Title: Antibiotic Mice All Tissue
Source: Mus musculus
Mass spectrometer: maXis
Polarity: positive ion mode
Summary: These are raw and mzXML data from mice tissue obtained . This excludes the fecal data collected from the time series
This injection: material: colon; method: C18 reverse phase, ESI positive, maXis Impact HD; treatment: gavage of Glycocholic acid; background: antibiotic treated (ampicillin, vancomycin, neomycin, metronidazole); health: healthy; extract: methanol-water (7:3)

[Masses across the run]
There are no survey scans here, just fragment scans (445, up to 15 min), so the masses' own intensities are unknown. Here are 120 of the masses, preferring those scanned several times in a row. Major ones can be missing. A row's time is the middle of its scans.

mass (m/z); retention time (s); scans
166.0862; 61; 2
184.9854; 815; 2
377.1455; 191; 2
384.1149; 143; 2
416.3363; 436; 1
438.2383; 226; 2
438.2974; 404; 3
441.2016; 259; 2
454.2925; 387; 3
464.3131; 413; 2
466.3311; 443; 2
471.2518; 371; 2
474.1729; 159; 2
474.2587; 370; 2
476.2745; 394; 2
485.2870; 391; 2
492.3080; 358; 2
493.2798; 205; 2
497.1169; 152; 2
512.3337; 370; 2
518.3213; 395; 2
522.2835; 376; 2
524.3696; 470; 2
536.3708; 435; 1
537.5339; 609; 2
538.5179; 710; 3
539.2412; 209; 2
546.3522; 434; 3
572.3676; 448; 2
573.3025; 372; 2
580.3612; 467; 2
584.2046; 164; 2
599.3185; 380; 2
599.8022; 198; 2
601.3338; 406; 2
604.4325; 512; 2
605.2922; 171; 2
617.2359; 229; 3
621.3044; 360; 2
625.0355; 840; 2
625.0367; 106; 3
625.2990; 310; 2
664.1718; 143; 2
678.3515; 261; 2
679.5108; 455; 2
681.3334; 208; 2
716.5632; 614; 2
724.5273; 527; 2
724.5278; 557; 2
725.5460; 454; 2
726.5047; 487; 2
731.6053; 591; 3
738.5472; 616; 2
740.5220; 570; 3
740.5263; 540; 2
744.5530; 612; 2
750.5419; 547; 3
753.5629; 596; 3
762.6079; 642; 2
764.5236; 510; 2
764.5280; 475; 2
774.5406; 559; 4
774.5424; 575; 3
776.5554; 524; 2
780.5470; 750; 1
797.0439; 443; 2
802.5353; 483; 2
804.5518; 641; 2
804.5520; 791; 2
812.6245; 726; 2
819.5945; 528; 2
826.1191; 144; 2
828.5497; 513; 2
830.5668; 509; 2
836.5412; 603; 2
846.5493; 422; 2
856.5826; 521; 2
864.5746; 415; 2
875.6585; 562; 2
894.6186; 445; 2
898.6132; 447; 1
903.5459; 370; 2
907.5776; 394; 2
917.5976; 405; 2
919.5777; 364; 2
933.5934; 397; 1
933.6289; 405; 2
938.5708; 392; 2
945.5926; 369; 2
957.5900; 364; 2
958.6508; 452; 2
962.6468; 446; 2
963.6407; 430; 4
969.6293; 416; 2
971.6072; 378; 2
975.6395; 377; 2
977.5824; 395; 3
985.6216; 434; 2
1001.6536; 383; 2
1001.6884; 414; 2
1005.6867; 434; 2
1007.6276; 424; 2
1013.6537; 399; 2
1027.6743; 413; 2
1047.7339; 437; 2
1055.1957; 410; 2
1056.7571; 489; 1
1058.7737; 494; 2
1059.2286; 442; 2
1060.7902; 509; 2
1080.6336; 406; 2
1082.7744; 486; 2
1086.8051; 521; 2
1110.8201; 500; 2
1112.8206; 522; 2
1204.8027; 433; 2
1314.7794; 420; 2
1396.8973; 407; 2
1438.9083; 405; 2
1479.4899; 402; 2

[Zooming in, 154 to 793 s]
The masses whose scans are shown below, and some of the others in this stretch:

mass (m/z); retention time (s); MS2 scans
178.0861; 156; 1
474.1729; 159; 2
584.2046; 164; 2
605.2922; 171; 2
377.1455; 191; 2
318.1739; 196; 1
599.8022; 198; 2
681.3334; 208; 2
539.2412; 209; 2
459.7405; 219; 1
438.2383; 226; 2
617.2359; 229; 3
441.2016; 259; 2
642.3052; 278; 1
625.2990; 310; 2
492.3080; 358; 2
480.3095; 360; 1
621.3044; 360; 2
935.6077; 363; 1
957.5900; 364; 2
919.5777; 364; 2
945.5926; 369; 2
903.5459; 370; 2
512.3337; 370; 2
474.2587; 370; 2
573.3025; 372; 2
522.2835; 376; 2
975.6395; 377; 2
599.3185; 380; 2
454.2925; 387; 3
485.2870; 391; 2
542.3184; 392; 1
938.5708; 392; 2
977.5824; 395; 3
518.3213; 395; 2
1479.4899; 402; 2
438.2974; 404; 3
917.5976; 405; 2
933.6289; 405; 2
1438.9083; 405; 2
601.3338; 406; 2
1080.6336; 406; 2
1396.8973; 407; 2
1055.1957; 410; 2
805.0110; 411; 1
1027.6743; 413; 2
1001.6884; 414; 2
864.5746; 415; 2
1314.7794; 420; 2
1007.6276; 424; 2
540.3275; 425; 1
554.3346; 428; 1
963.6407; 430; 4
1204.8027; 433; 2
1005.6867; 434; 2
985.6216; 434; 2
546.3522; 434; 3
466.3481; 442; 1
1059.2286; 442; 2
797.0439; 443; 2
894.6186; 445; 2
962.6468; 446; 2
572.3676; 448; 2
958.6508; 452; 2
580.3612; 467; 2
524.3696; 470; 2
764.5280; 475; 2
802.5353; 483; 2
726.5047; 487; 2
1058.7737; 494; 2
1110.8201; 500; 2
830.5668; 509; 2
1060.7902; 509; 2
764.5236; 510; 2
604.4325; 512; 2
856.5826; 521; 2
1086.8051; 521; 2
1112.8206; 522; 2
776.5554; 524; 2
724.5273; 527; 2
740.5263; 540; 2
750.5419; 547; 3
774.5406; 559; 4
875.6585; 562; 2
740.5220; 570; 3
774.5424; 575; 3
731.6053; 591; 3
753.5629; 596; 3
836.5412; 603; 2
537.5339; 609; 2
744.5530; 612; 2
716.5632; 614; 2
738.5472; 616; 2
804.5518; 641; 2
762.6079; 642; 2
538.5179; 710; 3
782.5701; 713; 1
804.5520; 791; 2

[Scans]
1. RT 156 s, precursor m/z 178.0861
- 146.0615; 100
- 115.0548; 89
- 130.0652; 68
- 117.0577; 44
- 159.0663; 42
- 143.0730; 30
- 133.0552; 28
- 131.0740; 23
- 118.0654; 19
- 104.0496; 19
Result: The ion is C10H12NO2+.
Peaks: m/z 104.0496 C7H6N+ (loss of C3H6O2) | m/z 115.0548 C9H7+ (loss of CH5NO2) | m/z 117.0577 C8H7N+• | m/z 118.0654 C8H8N+ (loss of C2H4O2) | m/z 130.0652 C9H8N+ (loss of CH4O2) | m/z 143.0730 C10H9N+•

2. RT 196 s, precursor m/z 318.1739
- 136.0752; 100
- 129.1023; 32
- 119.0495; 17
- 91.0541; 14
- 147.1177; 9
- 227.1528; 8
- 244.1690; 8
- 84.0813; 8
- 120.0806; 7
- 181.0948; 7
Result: By mass alone: 129.1023 C6H13N2O+, 120.0806 C8H10N+, 91.0541 C7H7+, 84.0813 C5H10N+.

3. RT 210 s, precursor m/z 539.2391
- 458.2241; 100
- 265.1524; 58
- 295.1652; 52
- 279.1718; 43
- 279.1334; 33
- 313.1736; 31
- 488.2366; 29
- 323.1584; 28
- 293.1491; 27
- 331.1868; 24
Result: No annotation.

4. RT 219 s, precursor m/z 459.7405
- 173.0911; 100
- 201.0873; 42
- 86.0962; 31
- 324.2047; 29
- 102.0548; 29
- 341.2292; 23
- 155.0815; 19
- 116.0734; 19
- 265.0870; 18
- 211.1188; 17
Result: By mass alone: 155.0815 C7H11N2O2+, 102.0548 C4H8NO2+, 86.0962 C5H12N+. Commonly read as 86.0962 (leucine or isoleucine immonium), though other structures fit.

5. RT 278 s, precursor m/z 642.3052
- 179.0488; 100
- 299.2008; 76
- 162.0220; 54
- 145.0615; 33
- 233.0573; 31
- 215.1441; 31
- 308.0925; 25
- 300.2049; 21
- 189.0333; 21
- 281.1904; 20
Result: C30H48N3O10S+; most likely C30H47N3O10S as [M+H]+. No structure assigned. Class: Carboxylic acids and derivatives.
Structure candidates for C30H47N3O10S [M+H]+, most likely first: prostaglandin J2-S-(S)-glutathione, CCCCCC(O)C=CC1C(=O)CC(SCC(NC(=O)CCC(N)C(=O)O)C(=O)NCC(=O)O)C1CC=CCCCC(=O)O: 0.28 | prostaglandin A2-S-(R)-glutathione, CCCCCC(O)C=CC1C(SCC(NC(=O)CCC(N)C(=O)O)C(=O)NCC(=O)O)CC(=O)C1CC=CCCCC(=O)O: 0.18 | not listed: 0.54
Peaks: m/z 145.0615 C5H9N2O3+ | m/z 162.0220 C5H8NO3S+ | m/z 281.1904 C20H25O+ | m/z 299.2008 C20H27O2+

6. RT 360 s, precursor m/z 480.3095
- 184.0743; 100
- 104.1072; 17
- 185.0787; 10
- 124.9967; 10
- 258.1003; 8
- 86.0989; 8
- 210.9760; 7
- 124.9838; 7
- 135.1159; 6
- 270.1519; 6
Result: Level 3: LPC 15:1 | C23H46NO7P | [M+H]+.
Peaks: m/z 104.1072 C5H14NO+ | m/z 135.1159 C10H15+

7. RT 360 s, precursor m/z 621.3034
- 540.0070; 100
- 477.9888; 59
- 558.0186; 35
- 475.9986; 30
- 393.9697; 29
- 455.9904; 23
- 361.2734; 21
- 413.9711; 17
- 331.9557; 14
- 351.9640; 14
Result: The ion is C29H50O12P+. Much of the strong signal is not assigned to this ion.

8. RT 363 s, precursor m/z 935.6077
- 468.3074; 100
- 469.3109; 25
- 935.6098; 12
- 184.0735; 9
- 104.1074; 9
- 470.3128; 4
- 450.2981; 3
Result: The ion is C44H93N2O14P2+. Class: Glycerophospholipids.
Peaks: m/z 104.1074 C5H14NO+ | m/z 468.3074 C22H47NO7P+ | m/z 935.6098 C44H93N2O14P2+ (precursor)

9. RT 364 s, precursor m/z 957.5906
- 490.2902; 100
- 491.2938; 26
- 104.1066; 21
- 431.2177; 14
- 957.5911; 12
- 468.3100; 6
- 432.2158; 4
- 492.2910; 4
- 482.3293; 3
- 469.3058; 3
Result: The ion is C44H92N2NaO14P2+. Class: Glycerophospholipids.
Peaks: m/z 104.1066 C5H14NO+ | m/z 490.2902 C22H46NNaO7P+ | m/z 957.5911 C44H92N2NaO14P2+ (precursor)

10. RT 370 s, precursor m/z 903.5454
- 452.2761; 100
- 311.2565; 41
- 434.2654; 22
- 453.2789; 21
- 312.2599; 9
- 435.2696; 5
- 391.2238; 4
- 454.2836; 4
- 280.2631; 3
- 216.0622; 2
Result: Best ion formula, uncertain: C42H85N2O14P2+. Class: Glycerophospholipids.
Peaks: m/z 434.2654 C21H41NO6P+ | m/z 452.2761 C21H43NO7P+

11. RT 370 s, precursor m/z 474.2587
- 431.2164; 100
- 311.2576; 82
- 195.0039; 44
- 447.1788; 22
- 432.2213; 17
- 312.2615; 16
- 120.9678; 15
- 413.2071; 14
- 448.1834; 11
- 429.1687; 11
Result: Tentatively the lipid LPE 16:1 (C21H42NO7P, [M+Na]+).
Peaks: m/z 120.9678 C2H2O4P+ | m/z 311.2576 C19H35O3+ | m/z 413.2071 C19H35NaO6P+ (loss of C2H7NO) | m/z 431.2164 C19H37NaO7P+ (loss of C2H5N)

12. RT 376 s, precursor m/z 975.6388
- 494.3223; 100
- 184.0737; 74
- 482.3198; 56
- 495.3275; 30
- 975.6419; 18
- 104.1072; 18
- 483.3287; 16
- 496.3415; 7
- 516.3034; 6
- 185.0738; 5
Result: Best ion formula, uncertain: C45H98N2NaO14P2+. This ion alone may not settle the call.
Peaks: m/z 104.1072 C5H14NO+ | m/z 496.3415 C31H46NO4+ | m/z 975.6419 C45H98N2NaO14P2+ (precursor)

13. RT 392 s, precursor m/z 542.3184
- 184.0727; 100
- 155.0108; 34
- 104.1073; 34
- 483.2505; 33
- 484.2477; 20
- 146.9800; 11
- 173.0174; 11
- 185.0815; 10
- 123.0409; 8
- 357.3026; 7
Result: The ion is C26H50NNaO7P+. Class: Glycerophospholipids.
Peaks: m/z 104.1073 C5H14NO+ | m/z 123.0409 C5H8NaO2+ | m/z 185.0815 C9H13O4+

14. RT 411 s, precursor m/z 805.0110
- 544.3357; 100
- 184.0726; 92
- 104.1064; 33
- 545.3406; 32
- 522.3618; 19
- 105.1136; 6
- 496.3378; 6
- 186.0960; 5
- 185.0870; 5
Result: By mass alone: 105.1136 C3H13N4+, 104.1064 C5H14NO+. Commonly read as 104.1064 (choline), though other structures fit.

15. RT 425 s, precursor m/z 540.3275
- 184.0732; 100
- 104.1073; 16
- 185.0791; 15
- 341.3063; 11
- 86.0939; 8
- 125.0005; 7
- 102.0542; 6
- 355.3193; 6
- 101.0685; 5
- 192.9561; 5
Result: C25H51NO9P+; most likely C25H50NO9P as [M+H]+. No structure assigned. Class: Glycerophospholipids.
Peaks: m/z 102.0542 C4H8NO2+ | m/z 104.1073 C5H14NO+ | m/z 125.0005 C2H6O4P+ | m/z 341.3063 C24H39N+• | m/z 355.3193 C22H43O3+

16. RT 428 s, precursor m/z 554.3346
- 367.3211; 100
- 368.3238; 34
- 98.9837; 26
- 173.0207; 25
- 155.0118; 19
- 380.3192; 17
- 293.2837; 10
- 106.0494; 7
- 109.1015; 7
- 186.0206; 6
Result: By mass alone: 109.1015 C8H13+, 106.0494 C3H8NO3+.

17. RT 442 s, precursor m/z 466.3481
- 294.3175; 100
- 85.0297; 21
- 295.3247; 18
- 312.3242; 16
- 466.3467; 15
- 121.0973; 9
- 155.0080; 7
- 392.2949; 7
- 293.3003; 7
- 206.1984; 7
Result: By mass alone: 121.0973 C4H13N2O2+.

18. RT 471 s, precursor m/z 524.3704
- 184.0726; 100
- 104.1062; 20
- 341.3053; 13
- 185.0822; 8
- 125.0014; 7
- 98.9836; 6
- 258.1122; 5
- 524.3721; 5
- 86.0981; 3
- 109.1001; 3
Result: Level 3: LPC 18:0 | C26H54NO7P | [M+H]+.
Peaks: m/z 98.9836 H4O4P+ | m/z 104.1062 C5H14NO+ | m/z 341.3053 C21H41O3+ | m/z 524.3721 C26H55NO7P+ (precursor)

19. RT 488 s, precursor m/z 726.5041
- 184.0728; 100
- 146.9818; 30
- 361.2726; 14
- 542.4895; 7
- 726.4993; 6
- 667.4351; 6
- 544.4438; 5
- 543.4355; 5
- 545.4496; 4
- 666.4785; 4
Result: C40H73NO8P+; most likely C40H72NO8P as [M+H]+. No structure assigned. Class: Glycerophospholipids. This scan alone may not settle the call.
Peaks: m/z 361.2726 C23H37O3+ | m/z 667.4351 C37H64O8P+ (loss of C3H9N) | m/z 726.4993 C40H73NO8P+ (precursor)

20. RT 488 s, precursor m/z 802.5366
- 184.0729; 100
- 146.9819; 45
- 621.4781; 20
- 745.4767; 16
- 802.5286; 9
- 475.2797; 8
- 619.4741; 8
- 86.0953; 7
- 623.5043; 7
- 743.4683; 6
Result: Likely the lipid PC 38:8 (C46H76NO8P, [M+H]+).
Peaks: m/z 623.5043 C41H67O4+ | m/z 802.5286 C46H77NO8P+ (precursor)

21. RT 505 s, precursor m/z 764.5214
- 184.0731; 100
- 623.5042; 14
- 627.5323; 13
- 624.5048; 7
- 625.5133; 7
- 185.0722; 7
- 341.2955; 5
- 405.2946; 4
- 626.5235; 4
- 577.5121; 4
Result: The ion is C43H75NO8P+. Class: Glycerophospholipids.
Peaks: m/z 623.5042 C41H67O4+ | m/z 627.5323 C41H71O4+

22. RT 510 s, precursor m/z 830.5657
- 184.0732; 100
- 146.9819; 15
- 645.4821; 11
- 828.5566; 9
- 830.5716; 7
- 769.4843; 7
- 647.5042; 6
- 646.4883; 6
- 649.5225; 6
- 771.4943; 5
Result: The ion is C46H82NNaO8P+. Class: Glycerophospholipids.
Peaks: m/z 146.9819 C2H5NaO4P+ | m/z 645.4821 C34H71NaO7P+ | m/z 647.5042 C43H67O4+ | m/z 771.4943 C43H73NaO8P+ (loss of C3H9N) | m/z 830.5716 C46H82NNaO8P+ (precursor)

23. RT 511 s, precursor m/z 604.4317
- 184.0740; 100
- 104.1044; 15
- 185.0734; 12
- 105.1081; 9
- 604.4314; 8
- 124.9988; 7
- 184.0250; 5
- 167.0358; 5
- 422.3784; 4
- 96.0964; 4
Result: C32H63NO7P+; most likely C32H62NO7P as [M+H]+. No structure assigned. Class: Glycerophospholipids.
Peaks: m/z 124.9988 C2H6O4P+ | m/z 604.4314 C32H63NO7P+ (precursor)

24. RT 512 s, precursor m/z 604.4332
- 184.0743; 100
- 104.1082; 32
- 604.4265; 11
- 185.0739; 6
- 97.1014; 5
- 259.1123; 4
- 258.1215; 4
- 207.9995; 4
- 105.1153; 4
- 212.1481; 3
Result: Fragments are those of a lysophosphatidylcholine. Mass fits LPC 24:2, C32H62NO7P, as [M+H]+.
Peaks: m/z 97.1014 C7H13+ | m/z 604.4265 C32H63NO7P+ (precursor)

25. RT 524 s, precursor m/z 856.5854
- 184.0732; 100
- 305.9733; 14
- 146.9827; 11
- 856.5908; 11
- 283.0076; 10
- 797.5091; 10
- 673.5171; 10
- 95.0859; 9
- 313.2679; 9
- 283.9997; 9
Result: C50H83NO8P+; most likely C50H82NO8P as [M+H]+. No structure assigned. Class: Glycerophospholipids.
Peaks: m/z 95.0859 C7H11+ | m/z 797.5091 C47H74O8P+ (loss of C3H9N) | m/z 856.5908 C50H83NO8P+ (precursor)

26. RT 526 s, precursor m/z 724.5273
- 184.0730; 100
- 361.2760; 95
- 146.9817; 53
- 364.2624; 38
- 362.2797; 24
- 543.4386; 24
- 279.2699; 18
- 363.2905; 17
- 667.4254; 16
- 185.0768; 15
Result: The ion is C41H75NO7P+. Class: Glycerophospholipids.
Peaks: m/z 361.2760 C26H35N+• | m/z 363.2905 C23H39O3+ | m/z 543.4386 C35H59O4+

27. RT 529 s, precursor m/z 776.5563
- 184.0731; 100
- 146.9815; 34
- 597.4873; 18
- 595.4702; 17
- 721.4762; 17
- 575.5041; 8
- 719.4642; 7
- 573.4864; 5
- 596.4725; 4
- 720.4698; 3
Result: Best ion formula, uncertain: C45H79NO7P+. Class: Glycerophospholipids.
Peaks: m/z 573.4864 C37H65O4+ | m/z 575.5041 C37H67O4+

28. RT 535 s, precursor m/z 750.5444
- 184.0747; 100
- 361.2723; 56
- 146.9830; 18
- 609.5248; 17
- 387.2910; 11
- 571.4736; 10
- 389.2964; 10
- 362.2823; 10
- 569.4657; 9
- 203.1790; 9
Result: The ion is C43H77NO7P+. Class: Glycerophospholipids.
Peaks: m/z 203.1790 C15H23+ | m/z 361.2723 C23H37O3+ | m/z 362.2823 C19H41NO3P+ | m/z 571.4736 C37H63O4+ | m/z 609.5248 C41H69O3+

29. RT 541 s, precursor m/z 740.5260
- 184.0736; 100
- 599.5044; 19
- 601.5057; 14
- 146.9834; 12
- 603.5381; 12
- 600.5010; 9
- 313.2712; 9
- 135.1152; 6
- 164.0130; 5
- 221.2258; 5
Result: The ion is C41H75NO8P+. Class: Glycerophospholipids.
Peaks: m/z 146.9834 C4H4O4P+ | m/z 221.2258 C16H29+ | m/z 599.5044 C39H67O4+

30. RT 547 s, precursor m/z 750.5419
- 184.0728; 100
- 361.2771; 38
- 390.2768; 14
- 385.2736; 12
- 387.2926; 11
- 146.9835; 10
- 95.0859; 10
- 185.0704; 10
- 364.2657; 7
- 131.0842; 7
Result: The ion is C43H77NO7P+. Class: Glycerophospholipids.
Peaks: m/z 95.0859 C7H11+ | m/z 146.9835 C4H4O4P+ | m/z 361.2771 C26H35N+• | m/z 385.2736 C25H37O3+ | m/z 387.2926 C28H37N+• | m/z 390.2768 C20H41NO4P+

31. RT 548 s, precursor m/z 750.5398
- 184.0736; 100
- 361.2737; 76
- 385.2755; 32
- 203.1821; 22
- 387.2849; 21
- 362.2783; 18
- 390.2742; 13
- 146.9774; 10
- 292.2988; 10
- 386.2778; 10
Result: The ion is C43H77NO7P+. Class: Glycerophospholipids. This scan alone may not settle the call.
Peaks: m/z 292.2988 C20H38N+ | m/z 361.2737 C23H37O3+ | m/z 385.2755 C28H35N+•

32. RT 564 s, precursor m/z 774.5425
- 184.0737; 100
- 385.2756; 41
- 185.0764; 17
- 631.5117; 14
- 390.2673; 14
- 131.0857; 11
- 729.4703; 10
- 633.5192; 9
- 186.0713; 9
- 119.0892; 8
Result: The ion is C45H77NO7P+. Class: Glycerophospholipids.
Peaks: m/z 131.0857 C10H11+ | m/z 385.2756 C28H35N+•

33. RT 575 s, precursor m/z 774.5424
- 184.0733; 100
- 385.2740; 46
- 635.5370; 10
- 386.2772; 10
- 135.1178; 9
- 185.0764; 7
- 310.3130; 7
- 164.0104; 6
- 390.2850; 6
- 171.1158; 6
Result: The ion is C45H77NO7P+. Class: Glycerophospholipids.
Peaks: m/z 164.0104 C4H7NO4P+ | m/z 171.1158 C13H15+ | m/z 385.2740 C25H37O3+ | m/z 635.5370 C43H71O3+

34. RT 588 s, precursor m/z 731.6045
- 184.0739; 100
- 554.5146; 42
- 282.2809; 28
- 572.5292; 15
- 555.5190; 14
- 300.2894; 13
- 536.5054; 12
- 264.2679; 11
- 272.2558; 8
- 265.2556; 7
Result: sphingomyelin; SM 36:1;O2; C41H83N2O6P; [M+H]+.
Peaks: m/z 264.2679 C18H34N+ | m/z 300.2894 C18H38NO2+ | m/z 536.5054 C34H66NO3+

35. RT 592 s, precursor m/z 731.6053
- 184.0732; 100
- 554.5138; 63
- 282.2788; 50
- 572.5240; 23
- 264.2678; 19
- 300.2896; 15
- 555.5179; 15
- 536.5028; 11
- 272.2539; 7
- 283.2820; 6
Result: SM 36:1;O2, C41H83N2O6P, [M+H]+; sphingomyelin by its class-specific fragments.
Peaks: m/z 264.2678 C18H34N+ | m/z 282.2788 C18H36NO+ | m/z 300.2896 C18H38NO2+ | m/z 536.5028 C34H66NO3+

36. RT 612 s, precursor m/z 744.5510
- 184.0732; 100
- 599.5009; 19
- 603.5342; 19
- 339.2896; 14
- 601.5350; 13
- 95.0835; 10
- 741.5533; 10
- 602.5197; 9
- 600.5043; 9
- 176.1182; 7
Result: Best ion formula, uncertain: C41H79NO8P+. Class: Glycerophospholipids.
Peaks: m/z 339.2896 C21H39O3+ | m/z 599.5009 C39H67O4+ | m/z 603.5342 C39H71O4+

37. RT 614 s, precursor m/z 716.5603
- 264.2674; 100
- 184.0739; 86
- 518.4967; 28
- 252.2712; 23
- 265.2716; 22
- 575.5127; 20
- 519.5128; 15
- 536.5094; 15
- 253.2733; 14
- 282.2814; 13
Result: ether phosphatidylcholine; PC O-32:2; C40H78NO7P; [M+H]+.
Peaks: m/z 264.2674 C18H34N+ | m/z 519.5128 C35H67O2+

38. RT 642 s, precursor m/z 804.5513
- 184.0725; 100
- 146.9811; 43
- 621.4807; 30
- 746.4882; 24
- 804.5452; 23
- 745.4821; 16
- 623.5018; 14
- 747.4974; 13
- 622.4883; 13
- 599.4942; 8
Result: The ion is C44H80NNaO8P+. Class: Glycerophospholipids.
Peaks: m/z 146.9811 C2H5NaO4P+ | m/z 746.4882 C41H72NaO8P+• | m/z 804.5452 C44H80NNaO8P+ (precursor)

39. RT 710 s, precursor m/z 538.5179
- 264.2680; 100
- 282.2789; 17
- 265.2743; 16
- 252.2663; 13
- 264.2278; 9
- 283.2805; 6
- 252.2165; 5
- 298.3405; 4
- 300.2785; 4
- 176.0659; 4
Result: Level 3: Cer 18:1;O2/16:0 | C34H67NO3 | [M+H]+.
Peaks: m/z 264.2680 C18H34N+ | m/z 282.2789 C18H36NO+

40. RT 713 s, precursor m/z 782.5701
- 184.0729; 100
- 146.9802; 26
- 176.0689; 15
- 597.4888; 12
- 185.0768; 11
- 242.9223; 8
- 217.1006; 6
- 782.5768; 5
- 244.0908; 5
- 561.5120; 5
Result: Best ion formula, uncertain: C44H81NO8P+. Class: Glycerophospholipids.
Peaks: m/z 217.1006 C17H13+ | m/z 597.4888 C39H65O4+ | m/z 782.5768 C44H81NO8P+ (precursor)

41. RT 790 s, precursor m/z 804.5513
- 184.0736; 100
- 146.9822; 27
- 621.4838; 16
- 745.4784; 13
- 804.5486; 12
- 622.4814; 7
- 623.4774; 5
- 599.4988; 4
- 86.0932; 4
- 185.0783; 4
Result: Lipid PC 38:7 (C46H78NO8P, [M+H]+); chains and positions are not fixed.
Peaks: m/z 621.4838 C34H70O7P+ | m/z 623.4774 C37H68O5P+ | m/z 745.4784 C43H70O8P+ (loss of C3H9N) | m/z 804.5486 C46H79NO8P+ (precursor)

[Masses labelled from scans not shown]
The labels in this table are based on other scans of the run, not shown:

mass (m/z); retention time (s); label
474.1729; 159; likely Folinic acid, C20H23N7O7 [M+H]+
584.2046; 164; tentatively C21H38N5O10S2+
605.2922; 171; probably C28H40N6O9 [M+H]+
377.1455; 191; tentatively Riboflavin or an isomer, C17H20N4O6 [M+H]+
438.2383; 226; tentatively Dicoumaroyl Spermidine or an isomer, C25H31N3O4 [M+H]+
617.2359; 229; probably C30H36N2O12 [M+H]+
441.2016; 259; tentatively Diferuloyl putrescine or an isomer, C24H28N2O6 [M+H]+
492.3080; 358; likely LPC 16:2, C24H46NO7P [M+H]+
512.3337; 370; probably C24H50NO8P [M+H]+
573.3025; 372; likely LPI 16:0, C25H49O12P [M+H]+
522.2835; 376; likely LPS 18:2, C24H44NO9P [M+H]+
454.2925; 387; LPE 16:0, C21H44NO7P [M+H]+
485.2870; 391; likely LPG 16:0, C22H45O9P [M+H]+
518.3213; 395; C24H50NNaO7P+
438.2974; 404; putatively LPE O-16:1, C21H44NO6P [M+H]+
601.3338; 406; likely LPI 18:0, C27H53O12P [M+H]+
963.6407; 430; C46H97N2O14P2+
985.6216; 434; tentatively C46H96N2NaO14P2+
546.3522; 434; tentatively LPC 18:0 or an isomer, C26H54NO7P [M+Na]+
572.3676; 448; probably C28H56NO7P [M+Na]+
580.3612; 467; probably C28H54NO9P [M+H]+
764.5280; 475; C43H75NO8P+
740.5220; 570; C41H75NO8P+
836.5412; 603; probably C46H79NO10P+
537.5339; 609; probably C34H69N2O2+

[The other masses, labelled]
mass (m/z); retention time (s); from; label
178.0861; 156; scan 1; C10H12NO2+
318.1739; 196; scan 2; unknown
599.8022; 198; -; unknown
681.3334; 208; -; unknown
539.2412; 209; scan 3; unknown
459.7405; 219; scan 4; unknown
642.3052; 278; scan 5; probably C30H47N3O10S [M+H]+
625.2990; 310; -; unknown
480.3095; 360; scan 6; LPC 15:1, C23H46NO7P [M+H]+
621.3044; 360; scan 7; probably C29H50O12P+ (the spectrum may be mixed)
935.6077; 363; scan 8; C44H93N2O14P2+
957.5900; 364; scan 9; C44H92N2NaO14P2+
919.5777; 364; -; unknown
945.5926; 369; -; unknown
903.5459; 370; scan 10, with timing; probably [2M+H]+ of the molecule that gives 474.2587 (tentatively LPE 16:1)
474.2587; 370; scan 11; tentatively LPE 16:1, C21H42NO7P [M+Na]+
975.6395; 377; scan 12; tentatively C45H98N2NaO14P2+
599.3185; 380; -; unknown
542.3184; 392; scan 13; C26H50NNaO7P+
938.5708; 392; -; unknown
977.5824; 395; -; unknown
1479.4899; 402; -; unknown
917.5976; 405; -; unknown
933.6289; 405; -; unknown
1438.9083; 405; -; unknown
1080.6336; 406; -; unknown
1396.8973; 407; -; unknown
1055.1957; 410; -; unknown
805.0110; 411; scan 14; unknown
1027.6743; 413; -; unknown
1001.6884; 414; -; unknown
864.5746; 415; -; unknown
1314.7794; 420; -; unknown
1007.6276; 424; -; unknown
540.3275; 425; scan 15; probably C25H50NO9P [M+H]+
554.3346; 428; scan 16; unknown
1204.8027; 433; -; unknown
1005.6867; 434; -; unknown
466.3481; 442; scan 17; unknown
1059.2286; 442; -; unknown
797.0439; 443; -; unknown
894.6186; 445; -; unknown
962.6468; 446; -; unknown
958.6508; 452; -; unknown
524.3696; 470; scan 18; LPC 18:0, C26H54NO7P [M+H]+
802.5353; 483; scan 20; likely PC 38:8, C46H76NO8P [M+H]+
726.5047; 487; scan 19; probably C40H72NO8P [M+H]+
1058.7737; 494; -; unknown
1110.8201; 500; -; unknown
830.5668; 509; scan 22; C46H82NNaO8P+
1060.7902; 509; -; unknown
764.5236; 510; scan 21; C43H75NO8P+
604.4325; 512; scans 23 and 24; LPC 24:2, C32H62NO7P [M+H]+
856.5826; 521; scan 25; probably C50H82NO8P [M+H]+
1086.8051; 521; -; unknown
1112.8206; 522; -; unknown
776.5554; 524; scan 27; tentatively C45H79NO7P+
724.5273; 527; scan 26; C41H75NO7P+
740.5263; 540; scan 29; C41H75NO8P+
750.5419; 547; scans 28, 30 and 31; C43H77NO7P+
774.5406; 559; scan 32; C45H77NO7P+
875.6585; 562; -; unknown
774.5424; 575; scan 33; C45H77NO7P+
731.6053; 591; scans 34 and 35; SM 36:1;O2, C41H83N2O6P [M+H]+
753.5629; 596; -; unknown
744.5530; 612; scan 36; tentatively C41H79NO8P+
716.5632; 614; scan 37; PC O-32:2, C40H78NO7P [M+H]+
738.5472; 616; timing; probably [M+Na]+ of the molecule that gives 716.5632 (PC O-32:2)
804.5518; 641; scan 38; C44H80NNaO8P+
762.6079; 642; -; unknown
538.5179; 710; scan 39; Cer 18:1;O2/16:0, C34H67NO3 [M+H]+
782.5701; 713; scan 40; tentatively C44H81NO8P+
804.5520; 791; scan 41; PC 38:7, C46H78NO8P [M+H]+

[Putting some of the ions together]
- At 370 s, 2 masses probably come from one molecule, tentatively LPE 16:1 (C21H42NO7P): 474.2587 [M+Na]+ and 903.5459 [2M+H]+.
- At 614 s, 2 masses probably come from one molecule, PC O-32:2 (C40H78NO7P): 716.5632 [M+H]+ and 738.5472 [M+Na]+.